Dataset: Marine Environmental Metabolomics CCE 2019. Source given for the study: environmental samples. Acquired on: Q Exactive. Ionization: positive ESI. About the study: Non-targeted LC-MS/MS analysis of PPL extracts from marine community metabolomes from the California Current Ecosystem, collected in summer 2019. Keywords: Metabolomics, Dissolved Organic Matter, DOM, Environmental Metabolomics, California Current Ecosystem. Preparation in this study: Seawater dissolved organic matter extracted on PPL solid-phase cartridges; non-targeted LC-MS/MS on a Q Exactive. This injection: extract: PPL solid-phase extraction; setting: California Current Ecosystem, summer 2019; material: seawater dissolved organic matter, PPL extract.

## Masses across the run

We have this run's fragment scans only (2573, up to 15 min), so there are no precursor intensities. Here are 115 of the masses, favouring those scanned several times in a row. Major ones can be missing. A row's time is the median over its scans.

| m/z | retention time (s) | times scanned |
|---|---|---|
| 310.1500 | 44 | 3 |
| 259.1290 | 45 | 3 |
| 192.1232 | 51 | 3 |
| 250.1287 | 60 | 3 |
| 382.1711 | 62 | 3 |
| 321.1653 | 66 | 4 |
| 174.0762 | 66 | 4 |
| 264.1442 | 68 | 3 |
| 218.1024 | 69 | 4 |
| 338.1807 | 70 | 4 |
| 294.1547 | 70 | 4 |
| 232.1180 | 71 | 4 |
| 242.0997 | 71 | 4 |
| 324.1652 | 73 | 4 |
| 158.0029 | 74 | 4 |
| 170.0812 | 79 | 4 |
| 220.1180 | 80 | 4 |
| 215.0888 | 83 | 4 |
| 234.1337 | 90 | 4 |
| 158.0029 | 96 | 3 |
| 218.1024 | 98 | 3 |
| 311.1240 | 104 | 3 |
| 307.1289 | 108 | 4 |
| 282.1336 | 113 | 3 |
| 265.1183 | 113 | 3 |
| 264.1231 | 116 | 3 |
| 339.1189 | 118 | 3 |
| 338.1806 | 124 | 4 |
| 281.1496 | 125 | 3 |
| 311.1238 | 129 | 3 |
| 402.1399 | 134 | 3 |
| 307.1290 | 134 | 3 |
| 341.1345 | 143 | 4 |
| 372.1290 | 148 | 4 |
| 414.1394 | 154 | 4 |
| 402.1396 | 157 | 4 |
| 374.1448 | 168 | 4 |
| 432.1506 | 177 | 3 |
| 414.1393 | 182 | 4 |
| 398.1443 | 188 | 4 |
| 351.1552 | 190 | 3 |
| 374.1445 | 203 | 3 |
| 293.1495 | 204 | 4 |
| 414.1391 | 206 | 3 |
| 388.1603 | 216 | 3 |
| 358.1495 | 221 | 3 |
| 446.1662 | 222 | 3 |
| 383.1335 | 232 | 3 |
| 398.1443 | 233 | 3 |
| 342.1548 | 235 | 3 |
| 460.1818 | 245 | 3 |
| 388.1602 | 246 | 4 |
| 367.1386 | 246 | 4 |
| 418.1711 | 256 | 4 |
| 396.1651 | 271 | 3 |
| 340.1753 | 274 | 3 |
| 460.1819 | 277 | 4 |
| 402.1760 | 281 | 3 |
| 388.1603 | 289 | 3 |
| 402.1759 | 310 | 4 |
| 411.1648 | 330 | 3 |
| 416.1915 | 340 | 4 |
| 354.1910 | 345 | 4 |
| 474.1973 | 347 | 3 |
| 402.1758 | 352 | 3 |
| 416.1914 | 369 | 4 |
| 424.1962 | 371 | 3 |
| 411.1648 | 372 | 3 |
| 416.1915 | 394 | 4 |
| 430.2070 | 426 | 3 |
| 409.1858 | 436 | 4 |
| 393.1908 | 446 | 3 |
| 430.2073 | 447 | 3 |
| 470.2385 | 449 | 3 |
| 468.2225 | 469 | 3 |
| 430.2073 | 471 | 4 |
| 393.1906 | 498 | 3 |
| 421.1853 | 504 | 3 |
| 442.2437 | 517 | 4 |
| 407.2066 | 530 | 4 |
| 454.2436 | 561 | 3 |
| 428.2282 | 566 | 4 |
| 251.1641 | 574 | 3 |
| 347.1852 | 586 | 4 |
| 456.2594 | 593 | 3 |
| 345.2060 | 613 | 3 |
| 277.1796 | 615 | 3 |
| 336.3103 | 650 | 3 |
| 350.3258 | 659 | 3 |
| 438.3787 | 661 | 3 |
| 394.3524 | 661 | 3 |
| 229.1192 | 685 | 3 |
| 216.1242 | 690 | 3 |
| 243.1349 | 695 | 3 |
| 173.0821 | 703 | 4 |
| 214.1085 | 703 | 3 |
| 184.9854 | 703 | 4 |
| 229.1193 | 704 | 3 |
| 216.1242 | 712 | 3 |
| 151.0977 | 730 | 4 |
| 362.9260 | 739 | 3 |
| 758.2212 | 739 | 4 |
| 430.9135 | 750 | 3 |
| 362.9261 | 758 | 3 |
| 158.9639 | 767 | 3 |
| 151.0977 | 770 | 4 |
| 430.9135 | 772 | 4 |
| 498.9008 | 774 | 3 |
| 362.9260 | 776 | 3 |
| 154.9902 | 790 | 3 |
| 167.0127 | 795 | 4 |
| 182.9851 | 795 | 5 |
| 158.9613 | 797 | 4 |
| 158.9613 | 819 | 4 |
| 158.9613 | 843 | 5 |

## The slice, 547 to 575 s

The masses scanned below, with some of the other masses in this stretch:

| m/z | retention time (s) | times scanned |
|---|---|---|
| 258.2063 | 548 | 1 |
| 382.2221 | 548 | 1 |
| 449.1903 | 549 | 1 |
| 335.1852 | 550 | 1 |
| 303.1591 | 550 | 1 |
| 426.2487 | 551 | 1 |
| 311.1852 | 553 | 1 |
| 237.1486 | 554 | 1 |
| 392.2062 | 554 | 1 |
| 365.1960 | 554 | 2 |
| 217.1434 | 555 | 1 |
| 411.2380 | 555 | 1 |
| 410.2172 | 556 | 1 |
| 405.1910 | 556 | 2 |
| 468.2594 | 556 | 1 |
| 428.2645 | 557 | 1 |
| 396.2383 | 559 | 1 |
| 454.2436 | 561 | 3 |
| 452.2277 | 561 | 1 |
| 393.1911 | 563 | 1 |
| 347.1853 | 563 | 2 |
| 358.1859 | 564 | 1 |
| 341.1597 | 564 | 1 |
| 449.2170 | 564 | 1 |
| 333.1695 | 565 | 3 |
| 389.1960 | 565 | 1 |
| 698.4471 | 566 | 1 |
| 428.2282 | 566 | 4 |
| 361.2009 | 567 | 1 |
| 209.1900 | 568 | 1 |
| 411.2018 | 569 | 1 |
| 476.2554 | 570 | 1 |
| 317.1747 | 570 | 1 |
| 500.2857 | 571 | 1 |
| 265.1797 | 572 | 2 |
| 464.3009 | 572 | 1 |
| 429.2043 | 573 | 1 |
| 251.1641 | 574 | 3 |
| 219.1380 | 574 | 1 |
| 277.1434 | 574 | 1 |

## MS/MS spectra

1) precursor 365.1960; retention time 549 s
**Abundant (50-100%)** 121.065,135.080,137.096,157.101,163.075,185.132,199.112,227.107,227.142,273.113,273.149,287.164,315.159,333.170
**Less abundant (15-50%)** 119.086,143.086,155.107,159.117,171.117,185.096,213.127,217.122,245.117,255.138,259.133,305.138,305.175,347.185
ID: Ion C20H29O6+, likely [M+H]+ of C20H28O6; structure open. (p = 0.71).
Peaks: 119.086 = C9H11+; 121.065 = C8H9O+; 135.080 = C9H11O+; 137.096 = C9H13O+; 143.086 = C11H11+; 155.107 = C9H15O2+; 157.101 = C12H13+; 159.117 = C12H15+; 163.075 = C10H11O2+; 171.117 = C13H15+; 185.096 = C13H13O+; 185.132 = C14H17+; 199.112 = C14H15O+; 255.138 = C17H19O2+; 259.133 = C16H19O3+; 273.149 = C17H21O3+; 287.164 = C18H23O3+; 305.138 = C17H21O5+; 305.175 = C18H25O4+; 315.159 = C19H23O4+; 333.170 = C19H25O5+; 347.185 = C20H27O5+

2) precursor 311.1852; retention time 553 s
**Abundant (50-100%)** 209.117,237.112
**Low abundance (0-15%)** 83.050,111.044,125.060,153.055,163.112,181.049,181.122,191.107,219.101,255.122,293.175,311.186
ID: Ion C17H27O5+, likely [M+H]+ of C17H26O5; structure open. (p = 0.83).
Peaks: 111.044 = C6H7O2+; 153.055 = C8H9O3+; 181.049 = C9H9O4+; 191.107 = C12H15O2+; 209.117 = C12H17O3+; 237.112 = C13H17O4+; 255.122 = C13H19O5+; 293.175 = C17H25O4+; 311.186 = precursor

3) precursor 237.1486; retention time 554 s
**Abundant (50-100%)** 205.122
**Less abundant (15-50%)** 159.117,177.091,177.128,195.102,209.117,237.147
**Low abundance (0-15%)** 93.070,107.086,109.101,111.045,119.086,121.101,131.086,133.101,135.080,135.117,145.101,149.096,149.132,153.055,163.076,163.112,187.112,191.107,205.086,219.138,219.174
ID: Ion formula C14H21O3+; adduct and structure open. (p = 1.00).
Peaks: 93.070 = C7H9+; 107.086 = C8H11+; 109.101 = C8H13+; 111.045 = C6H7O2+; 119.086 = C9H11+; 121.101 = C9H13+; 131.086 = C10H11+; 133.101 = C10H13+; 135.080 = C9H11O+; 135.117 = C10H15+; 145.101 = C11H13+; 149.096 = C10H13O+; 149.132 = C11H17+; 153.055 = C8H9O3+; 159.117 = C12H15+; 163.076 = C10H11O2+; 163.112 = C11H15O+; 177.091 = C11H13O2+; 177.128 = C12H17O+; 187.112 = C13H15O+; 191.107 = C12H15O2+; 195.102 = C11H15O3+; 205.122 = C13H17O2+; 209.117 = C12H17O3+; 219.138 = C14H19O2+; 237.147 = precursor

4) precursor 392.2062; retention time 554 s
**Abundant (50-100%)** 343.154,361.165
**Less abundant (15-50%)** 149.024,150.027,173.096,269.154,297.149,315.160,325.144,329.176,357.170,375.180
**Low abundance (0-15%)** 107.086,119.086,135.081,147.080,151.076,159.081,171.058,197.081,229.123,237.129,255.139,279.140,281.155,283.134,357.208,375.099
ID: Ion C21H30NO6+, likely [M+NH4]+ of C21H26O6; structure open. (p = 0.97).
Peaks: 107.086 = C8H11+; 119.086 = C9H11+; 135.081 = C9H11O+; 147.080 = C10H11O+; 149.024 = C8H5O3+; 151.076 = C9H11O2+; 159.081 = C11H11O+; 197.081 = C10H13O4+; 229.123 = C15H17O2+; 255.139 = C17H19O2+; 269.154 = C18H21O2+; 279.140 = C19H19O2+; 281.155 = C19H21O2+; 283.134 = C18H19O3+; 297.149 = C19H21O3+; 315.160 = C19H23O4+; 325.144 = C20H21O4+; 329.176 = C20H25O4+; 343.154 = C20H23O5+; 357.170 = C21H25O5+; 361.165 = C20H25O6+; 375.180 = C21H27O6+

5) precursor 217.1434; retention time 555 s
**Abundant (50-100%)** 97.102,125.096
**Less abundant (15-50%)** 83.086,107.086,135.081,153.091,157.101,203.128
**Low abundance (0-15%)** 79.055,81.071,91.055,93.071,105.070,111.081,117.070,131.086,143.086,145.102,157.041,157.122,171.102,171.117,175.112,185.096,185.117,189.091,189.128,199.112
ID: Tentatively Dimethyl azelate, COC(=O)CCCCCCCC(=O)OC (C11H20O4, [M+H]+). (p = 0.70).
Peaks: 79.055 = C6H7+; 81.071 = C6H9+; 83.086 = C6H11+; 91.055 = C7H7+; 93.071 = C7H9+; 97.102 = C7H13+; 105.070 = C8H9+; 107.086 = C8H11+; 125.096 = C8H13O+; 135.081 = C9H11O+; 153.091 = C9H13O2+; 157.122 = C9H17O2+; 171.102 = C9H15O3+; 185.117 = C10H17O3+; 203.128 = C10H19O4+
Possible structures for C11H20O4 [M+H]+ (probability): Dimethyl azelate, COC(=O)CCCCCCCC(=O)OC 70%; 10-Methoxy-10-oxodecanoic acid, COC(=O)CCCCCCCCC(=O)O 4%; none of these 26%

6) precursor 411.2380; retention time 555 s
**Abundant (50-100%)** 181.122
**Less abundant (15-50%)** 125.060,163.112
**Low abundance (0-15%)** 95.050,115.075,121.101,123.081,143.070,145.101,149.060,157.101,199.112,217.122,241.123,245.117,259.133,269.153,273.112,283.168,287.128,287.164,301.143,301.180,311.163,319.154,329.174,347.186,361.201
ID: Ion C22H35O7+, likely [M+H]+ of C22H34O7; structure open. (p = 0.90).
Peaks: 95.050 = C6H7O+; 121.101 = C9H13+; 123.081 = C8H11O+; 125.060 = C7H9O2+; 143.070 = C7H11O3+; 145.101 = C11H13+; 149.060 = C9H9O2+; 157.101 = C12H13+; 163.112 = C11H15O+; 181.122 = C11H17O2+; 301.180 = C19H25O3+; 347.186 = C20H27O5+; 361.201 = C21H29O5+

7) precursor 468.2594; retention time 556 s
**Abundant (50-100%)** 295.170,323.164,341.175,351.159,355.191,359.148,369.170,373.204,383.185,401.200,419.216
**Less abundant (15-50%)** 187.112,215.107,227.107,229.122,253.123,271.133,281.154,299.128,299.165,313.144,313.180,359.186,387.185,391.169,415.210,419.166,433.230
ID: Ion formula C24H38NO8+; adduct and structure open.

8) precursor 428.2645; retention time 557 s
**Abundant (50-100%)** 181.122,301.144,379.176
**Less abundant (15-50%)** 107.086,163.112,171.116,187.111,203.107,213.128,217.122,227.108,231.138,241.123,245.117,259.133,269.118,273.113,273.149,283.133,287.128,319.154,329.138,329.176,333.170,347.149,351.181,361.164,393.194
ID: Comes out with scan 6, and together they fit one molecule, C22H34O7, as [M+H]+ there and [M+NH4]+ here. That would make the ion C22H38NO7+.

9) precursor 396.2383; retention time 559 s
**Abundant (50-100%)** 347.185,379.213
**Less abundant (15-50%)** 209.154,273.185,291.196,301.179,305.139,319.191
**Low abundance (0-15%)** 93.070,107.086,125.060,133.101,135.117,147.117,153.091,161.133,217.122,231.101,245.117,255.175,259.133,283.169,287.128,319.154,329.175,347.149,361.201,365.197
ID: Ion C21H34NO6+, likely [M+NH4]+ of C21H30O6; structure open. (p = 1.00).
Peaks: 93.070 = C7H9+; 107.086 = C8H11+; 125.060 = C7H9O2+; 133.101 = C10H13+; 135.117 = C10H15+; 147.117 = C11H15+; 153.091 = C9H13O2+; 161.133 = C12H17+; 209.154 = C13H21O2+; 217.122 = C14H17O2+; 255.175 = C18H23O+; 273.185 = C18H25O2+; 283.169 = C19H23O2+; 291.196 = C18H27O3+; 319.154 = C18H23O5+; 319.191 = C19H27O4+; 329.175 = C20H25O4+; 347.185 = C20H27O5+; 361.201 = C21H29O5+; 365.197 = C20H29O6+; 379.213 = C21H31O6+

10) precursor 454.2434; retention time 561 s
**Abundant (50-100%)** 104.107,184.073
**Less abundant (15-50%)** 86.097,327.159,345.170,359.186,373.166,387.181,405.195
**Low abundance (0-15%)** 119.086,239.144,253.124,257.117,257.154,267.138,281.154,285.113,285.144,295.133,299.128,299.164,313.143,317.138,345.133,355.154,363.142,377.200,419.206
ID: Fragments with one fitting formula: 119.086 C9H11+, 104.107 C5H14NO+, 86.097 C5H12N+. No confident formula. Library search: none.

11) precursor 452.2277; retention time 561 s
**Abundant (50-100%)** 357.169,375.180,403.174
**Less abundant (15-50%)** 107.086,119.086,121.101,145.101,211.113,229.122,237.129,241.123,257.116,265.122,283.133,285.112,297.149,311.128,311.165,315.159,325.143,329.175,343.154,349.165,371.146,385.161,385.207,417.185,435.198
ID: Ion C23H34NO8+, likely [M+NH4]+ of C23H30O8; structure open. (p = 0.96). Class: Prenol lipids.
Peaks: 107.086 = C8H11+; 119.086 = C9H11+; 121.101 = C9H13+; 145.101 = C11H13+; 211.113 = C15H15O+; 229.122 = C15H17O2+; 237.129 = C17H17O+; 241.123 = C16H17O2+; 311.165 = C20H23O3+; 315.159 = C19H23O4+; 325.143 = C20H21O4+; 329.175 = C20H25O4+; 343.154 = C20H23O5+; 349.165 = C19H25O6+; 357.169 = C21H25O5+; 375.180 = C21H27O6+

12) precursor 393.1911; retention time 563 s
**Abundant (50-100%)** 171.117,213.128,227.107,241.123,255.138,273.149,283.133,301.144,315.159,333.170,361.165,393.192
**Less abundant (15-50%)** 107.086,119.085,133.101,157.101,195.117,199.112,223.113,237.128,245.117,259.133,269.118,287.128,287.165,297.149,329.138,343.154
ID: Ion C21H29O7+, likely [M+H]+ of C21H28O7; structure open. (p = 0.85).
Peaks: 107.086 = C8H11+; 119.085 = C9H11+; 133.101 = C10H13+; 157.101 = C12H13+; 171.117 = C13H15+; 195.117 = C15H15+; 199.112 = C14H15O+; 213.128 = C15H17O+; 227.107 = C15H15O2+; 241.123 = C16H17O2+; 245.117 = C15H17O3+; 255.138 = C17H19O2+; 259.133 = C16H19O3+; 273.149 = C17H21O3+; 283.133 = C18H19O3+; 287.128 = C17H19O4+; 287.165 = C18H23O3+; 297.149 = C19H21O3+; 301.144 = C18H21O4+; 315.159 = C19H23O4+; 329.138 = C19H21O5+; 333.170 = C19H25O5+; 343.154 = C20H23O5+; 361.165 = C20H25O6+; 393.192 = precursor

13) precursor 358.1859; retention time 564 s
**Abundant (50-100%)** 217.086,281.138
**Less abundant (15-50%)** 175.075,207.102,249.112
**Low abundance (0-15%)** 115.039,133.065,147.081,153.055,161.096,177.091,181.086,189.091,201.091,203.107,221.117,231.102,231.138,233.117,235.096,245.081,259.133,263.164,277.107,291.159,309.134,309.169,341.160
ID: Ion C17H28NO7+, likely [M+NH4]+ of C17H24O7; structure open. (p = 0.99).
Peaks: 115.039 = C5H7O3+; 147.081 = C10H11O+; 175.075 = C11H11O2+; 189.091 = C12H13O2+; 207.102 = C12H15O3+; 249.112 = C14H17O4+; 277.107 = C15H17O5+; 281.138 = C15H21O5+; 309.134 = C16H21O6+

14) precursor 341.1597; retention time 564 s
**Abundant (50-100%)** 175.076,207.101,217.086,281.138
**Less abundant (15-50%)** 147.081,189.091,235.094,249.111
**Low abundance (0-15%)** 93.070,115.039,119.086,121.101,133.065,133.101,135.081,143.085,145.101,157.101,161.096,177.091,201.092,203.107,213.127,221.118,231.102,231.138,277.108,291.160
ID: Elutes with scan 13, and the two masses fit one molecule, C17H24O7, as [M+NH4]+ there and [M+H]+ here. So this ion is probably C17H25O7+.
Peaks: 93.070 = C7H9+; 115.039 = C5H7O3+; 119.086 = C9H11+; 121.101 = C9H13+; 133.065 = C9H9O+; 133.101 = C10H13+; 135.081 = C9H11O+; 143.085 = C11H11+; 145.101 = C11H13+; 147.081 = C10H11O+; 157.101 = C12H13+; 161.096 = C11H13O+; 175.076 = C11H11O2+; 177.091 = C11H13O2+; 189.091 = C12H13O2+; 203.107 = C13H15O2+; 207.101 = C12H15O3+; 213.127 = C15H17O+; 221.118 = C13H17O3+; 231.102 = C14H15O3+; 231.138 = C15H19O2+; 277.108 = C15H17O5+; 281.138 = C15H21O5+
Possible structures for C17H24O7 [M+H]+ (probability): COC(=O)CCc1oc(C(CCC(=O)OC)OC(C)=O)c(C)c1C (in silico) 8%; COC(=O)C1CC=CCC(C(=O)OC)(C(=O)OC)CC(C)C(=O)C1 7%; COC(=O)C=CCC(CC=C(C)CCC=O)(C(=O)OC)C(=O)OC 5%; COC(=O)C1CC=C(C)CC(C(=O)OC)(C(=O)OC)CCC(=O)C1 4%; none of these 76%

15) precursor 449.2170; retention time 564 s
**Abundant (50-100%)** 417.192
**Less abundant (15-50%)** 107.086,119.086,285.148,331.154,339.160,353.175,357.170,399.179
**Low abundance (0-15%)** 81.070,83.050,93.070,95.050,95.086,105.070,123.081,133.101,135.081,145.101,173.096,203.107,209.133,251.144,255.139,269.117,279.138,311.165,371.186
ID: Ion C24H33O8+, likely [M+H]+ of C24H32O8; structure open. (p = 0.91).
Peaks: 81.070 = C6H9+; 83.050 = C5H7O+; 93.070 = C7H9+; 95.050 = C6H7O+; 95.086 = C7H11+; 105.070 = C8H9+; 107.086 = C8H11+; 119.086 = C9H11+; 123.081 = C8H11O+; 133.101 = C10H13+; 135.081 = C9H11O+; 145.101 = C11H13+; 203.107 = C13H15O2+; 209.133 = C16H17+; 251.144 = C18H19O+; 255.139 = C17H19O2+; 269.117 = C17H17O3+; 285.148 = C18H21O3+; 311.165 = C20H23O3+; 331.154 = C19H23O5+; 339.160 = C21H23O4+; 353.175 = C22H25O4+; 357.170 = C21H25O5+; 371.186 = C22H27O5+; 417.192 = C23H29O7+

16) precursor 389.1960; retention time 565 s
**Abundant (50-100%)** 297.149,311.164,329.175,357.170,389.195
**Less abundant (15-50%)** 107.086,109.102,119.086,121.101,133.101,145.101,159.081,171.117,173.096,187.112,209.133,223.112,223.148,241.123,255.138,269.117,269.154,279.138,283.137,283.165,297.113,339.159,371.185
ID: Ion formula C22H29O6+; adduct and structure open. (p = 1.00).
Peaks: 107.086 = C8H11+; 109.102 = C8H13+; 119.086 = C9H11+; 121.101 = C9H13+; 133.101 = C10H13+; 145.101 = C11H13+; 159.081 = C11H11O+; 171.117 = C13H15+; 187.112 = C13H15O+; 209.133 = C16H17+; 223.112 = C16H15O+; 223.148 = C17H19+; 241.123 = C16H17O2+; 255.138 = C17H19O2+; 269.154 = C18H21O2+; 279.138 = C19H19O2+; 297.149 = C19H21O3+; 311.164 = C20H23O3+; 329.175 = C20H25O4+; 339.159 = C21H23O4+; 357.170 = C21H25O5+; 371.185 = C22H27O5+; 389.195 = precursor

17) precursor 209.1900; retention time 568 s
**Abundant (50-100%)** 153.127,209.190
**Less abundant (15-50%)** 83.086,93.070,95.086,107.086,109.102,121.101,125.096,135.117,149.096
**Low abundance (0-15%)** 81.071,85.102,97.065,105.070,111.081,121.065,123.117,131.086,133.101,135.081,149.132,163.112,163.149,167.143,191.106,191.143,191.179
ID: Ion formula C14H25O+; adduct and structure open. (p = 1.00).
Peaks: 81.071 = C6H9+; 83.086 = C6H11+; 85.102 = C6H13+; 93.070 = C7H9+; 95.086 = C7H11+; 97.065 = C6H9O+; 105.070 = C8H9+; 107.086 = C8H11+; 109.102 = C8H13+; 111.081 = C7H11O+; 121.101 = C9H13+; 123.117 = C9H15+; 125.096 = C8H13O+; 135.117 = C10H15+; 149.132 = C11H17+; 153.127 = C10H17O+; 163.149 = C12H19+; 167.143 = C11H19O+; 209.190 = precursor

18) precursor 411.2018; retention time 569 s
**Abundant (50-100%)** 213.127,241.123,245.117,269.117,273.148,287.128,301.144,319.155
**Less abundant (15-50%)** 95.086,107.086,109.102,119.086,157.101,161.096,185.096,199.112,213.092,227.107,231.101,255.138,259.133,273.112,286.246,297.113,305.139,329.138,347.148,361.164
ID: Ion C21H31O8+, likely [M+H]+ of C21H30O8; structure open. (p = 0.88).
Peaks: 95.086 = C7H11+; 107.086 = C8H11+; 109.102 = C8H13+; 119.086 = C9H11+; 157.101 = C12H13+; 161.096 = C11H13O+; 185.096 = C13H13O+; 199.112 = C14H15O+; 213.092 = C14H13O2+; 213.127 = C15H17O+; 231.101 = C14H15O3+; 245.117 = C15H17O3+; 259.133 = C16H19O3+; 273.148 = C17H21O3+; 297.113 = C18H17O4+; 301.144 = C18H21O4+; 305.139 = C17H21O5+; 319.155 = C18H23O5+; 329.138 = C19H21O5+; 347.148 = C19H23O6+; 361.164 = C20H25O6+

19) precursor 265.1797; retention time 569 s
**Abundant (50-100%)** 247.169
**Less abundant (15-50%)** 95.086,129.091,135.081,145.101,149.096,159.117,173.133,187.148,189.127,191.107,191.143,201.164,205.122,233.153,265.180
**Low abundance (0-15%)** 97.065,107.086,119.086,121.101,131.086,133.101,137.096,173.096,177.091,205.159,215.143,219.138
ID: Ion formula C16H25O3+; adduct and structure open. (p = 1.00).
Peaks: 95.086 = C7H11+; 97.065 = C6H9O+; 107.086 = C8H11+; 119.086 = C9H11+; 121.101 = C9H13+; 129.091 = C7H13O2+; 131.086 = C10H11+; 133.101 = C10H13+; 135.081 = C9H11O+; 137.096 = C9H13O+; 145.101 = C11H13+; 149.096 = C10H13O+; 159.117 = C12H15+; 173.133 = C13H17+; 177.091 = C11H13O2+; 187.148 = C14H19+; 189.127 = C13H17O+; 191.107 = C12H15O2+; 191.143 = C13H19O+; 201.164 = C15H21+; 205.122 = C13H17O2+; 205.159 = C14H21O+; 215.143 = C15H19O+; 219.138 = C14H19O2+; 233.153 = C15H21O2+; 247.169 = C16H23O2+; 265.180 = precursor

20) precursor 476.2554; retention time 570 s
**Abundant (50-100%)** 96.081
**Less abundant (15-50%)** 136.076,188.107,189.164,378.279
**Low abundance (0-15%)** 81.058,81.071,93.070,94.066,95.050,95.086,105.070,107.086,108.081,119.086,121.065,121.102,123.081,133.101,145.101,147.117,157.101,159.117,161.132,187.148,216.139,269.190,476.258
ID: Precursor loses H3PO4 to 378.279. Fragments with one fitting formula: 161.132 C12H17+, 159.117 C12H15+, 157.101 C12H13+, 147.117 C11H15+, 145.101 C11H13+, 133.101 C10H13+, 123.081 C8H11O+, 121.102 C9H13+, 121.065 C8H9O+, 119.086 C9H11+, 108.081 C7H10N+, 107.086 C8H11+, 105.070 C8H9+, 96.081 C6H10N+, 95.086 C7H11+, 95.050 C6H7O+, 94.066 C6H8N+, 93.070 C7H9+, 81.071 C6H9+. Ranked ion formulas (unconfirmed): C26H39NO5P+ 0.24. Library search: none.

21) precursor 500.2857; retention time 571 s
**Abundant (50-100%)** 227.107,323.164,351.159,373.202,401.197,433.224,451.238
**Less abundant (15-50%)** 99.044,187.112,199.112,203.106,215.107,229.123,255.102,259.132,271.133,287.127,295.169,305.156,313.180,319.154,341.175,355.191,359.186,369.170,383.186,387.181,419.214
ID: Ion formula probably C25H42NO9+. (p = 0.56).
Peaks: 99.044 = C5H7O2+; 187.112 = C13H15O+; 199.112 = C14H15O+; 203.106 = C13H15O2+; 215.107 = C14H15O2+; 227.107 = C15H15O2+; 229.123 = C15H17O2+; 255.102 = C16H15O3+; 271.133 = C17H19O3+; 355.191 = C22H27O4+; 369.170 = C22H25O5+; 373.202 = C22H29O5+; 383.186 = C23H27O5+; 387.181 = C22H27O6+; 401.197 = C23H29O6+; 433.224 = C24H33O7+

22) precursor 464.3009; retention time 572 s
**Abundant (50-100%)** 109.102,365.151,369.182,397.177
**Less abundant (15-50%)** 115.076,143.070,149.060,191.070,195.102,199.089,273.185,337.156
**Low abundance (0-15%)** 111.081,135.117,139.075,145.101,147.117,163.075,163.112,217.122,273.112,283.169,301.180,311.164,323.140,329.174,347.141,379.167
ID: Ion formula C26H42NO6+; adduct and structure open. A better scan would help confirm this. Much of the strong signal is not assigned to this ion.

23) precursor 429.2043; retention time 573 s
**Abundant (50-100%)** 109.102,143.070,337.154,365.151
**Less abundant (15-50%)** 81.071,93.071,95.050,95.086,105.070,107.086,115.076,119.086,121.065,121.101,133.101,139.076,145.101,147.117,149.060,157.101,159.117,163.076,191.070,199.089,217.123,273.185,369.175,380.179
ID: Ranked ion formulas (unconfirmed): C21H34O7P+ 0.66. Top candidate: [M+H]+ of C21H33O7P. Under C21H34O7P+: assigned ions: 365.151 C19H26O5P+, 273.185 C18H25O2+, 217.123 C14H17O2+, 191.070 C11H11O3+, 163.076 C10H11O2+, 159.117 C12H15+, 157.101 C12H13+, 149.060 C9H9O2+, 147.117 C11H15+, 145.101 C11H13+, 143.070 C7H11O3+, 139.076 C8H11O2+, 133.101 C10H13+, 121.101 C9H13+, 121.065 C8H9O+, 119.086 C9H11+, 115.076 C6H11O2+, 109.102 C8H13+, 107.086 C8H11+, 105.070 C8H9+, 95.086 C7H11+, 95.050 C6H7O+, 93.071 C7H9+, 81.071 C6H9+. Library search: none.

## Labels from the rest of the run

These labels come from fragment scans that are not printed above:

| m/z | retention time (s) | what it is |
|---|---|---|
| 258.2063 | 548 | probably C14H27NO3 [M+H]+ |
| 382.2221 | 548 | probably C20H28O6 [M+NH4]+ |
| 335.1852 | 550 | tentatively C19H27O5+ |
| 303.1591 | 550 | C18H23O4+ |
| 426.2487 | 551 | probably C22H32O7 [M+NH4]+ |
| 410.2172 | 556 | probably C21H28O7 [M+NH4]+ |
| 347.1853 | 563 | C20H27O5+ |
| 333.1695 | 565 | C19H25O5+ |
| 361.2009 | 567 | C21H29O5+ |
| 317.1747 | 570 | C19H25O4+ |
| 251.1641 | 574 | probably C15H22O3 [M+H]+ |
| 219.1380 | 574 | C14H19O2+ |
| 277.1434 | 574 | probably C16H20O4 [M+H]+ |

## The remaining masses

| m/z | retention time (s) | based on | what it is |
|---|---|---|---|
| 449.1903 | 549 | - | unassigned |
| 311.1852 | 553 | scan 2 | probably C17H26O5 [M+H]+ |
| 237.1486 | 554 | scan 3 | C14H21O3+ |
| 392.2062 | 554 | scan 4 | probably C21H26O6 [M+NH4]+ |
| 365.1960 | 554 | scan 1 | probably C20H28O6 [M+H]+ |
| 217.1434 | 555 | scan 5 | tentatively Dimethyl azelate, C11H20O4 [M+H]+ |
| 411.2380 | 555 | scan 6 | probably C22H34O7 [M+H]+ |
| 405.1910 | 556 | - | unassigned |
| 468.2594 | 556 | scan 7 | probably C24H38NO8+ |
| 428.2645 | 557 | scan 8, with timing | probably [M+NH4]+ of the molecule that gives 411.2380 (C22H34O7) |
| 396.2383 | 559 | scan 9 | probably C21H30O6 [M+NH4]+ |
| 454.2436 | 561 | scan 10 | unassigned |
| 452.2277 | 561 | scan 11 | probably C23H30O8 [M+NH4]+ |
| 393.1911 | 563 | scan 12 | probably C21H28O7 [M+H]+ |
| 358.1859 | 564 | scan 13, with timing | probably [M+NH4]+ of the molecule that gives 341.1597 (C17H24O7) |
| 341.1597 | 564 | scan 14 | probably C17H24O7 [M+H]+ |
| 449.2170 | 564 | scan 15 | probably C24H32O8 [M+H]+ |
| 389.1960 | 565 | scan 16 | C22H29O6+ |
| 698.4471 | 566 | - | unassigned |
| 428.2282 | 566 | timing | probably [M+NH4]+ of the molecule that gives 411.2018 (C21H30O8) |
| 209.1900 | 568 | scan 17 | C14H25O+ |
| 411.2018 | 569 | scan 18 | probably C21H30O8 [M+H]+ |
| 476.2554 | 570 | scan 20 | unassigned |
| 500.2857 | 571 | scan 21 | tentatively C25H42NO9+ |
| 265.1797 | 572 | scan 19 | C16H25O3+ |
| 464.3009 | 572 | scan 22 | probably C26H42NO6+ (the spectrum may be mixed) |
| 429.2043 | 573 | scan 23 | unassigned |

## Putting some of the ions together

- At 555 s, 2 masses probably come from one molecule, C22H34O7: 411.2380 [M+H]+ and 428.2645 [M+NH4]+.
- At 564 s, 2 masses probably come from one molecule, C17H24O7: 341.1597 [M+H]+ and 358.1859 [M+NH4]+.
- At 569 s, 2 masses probably come from one molecule, C21H30O8: 411.2018 [M+H]+ and 428.2282 [M+NH4]+.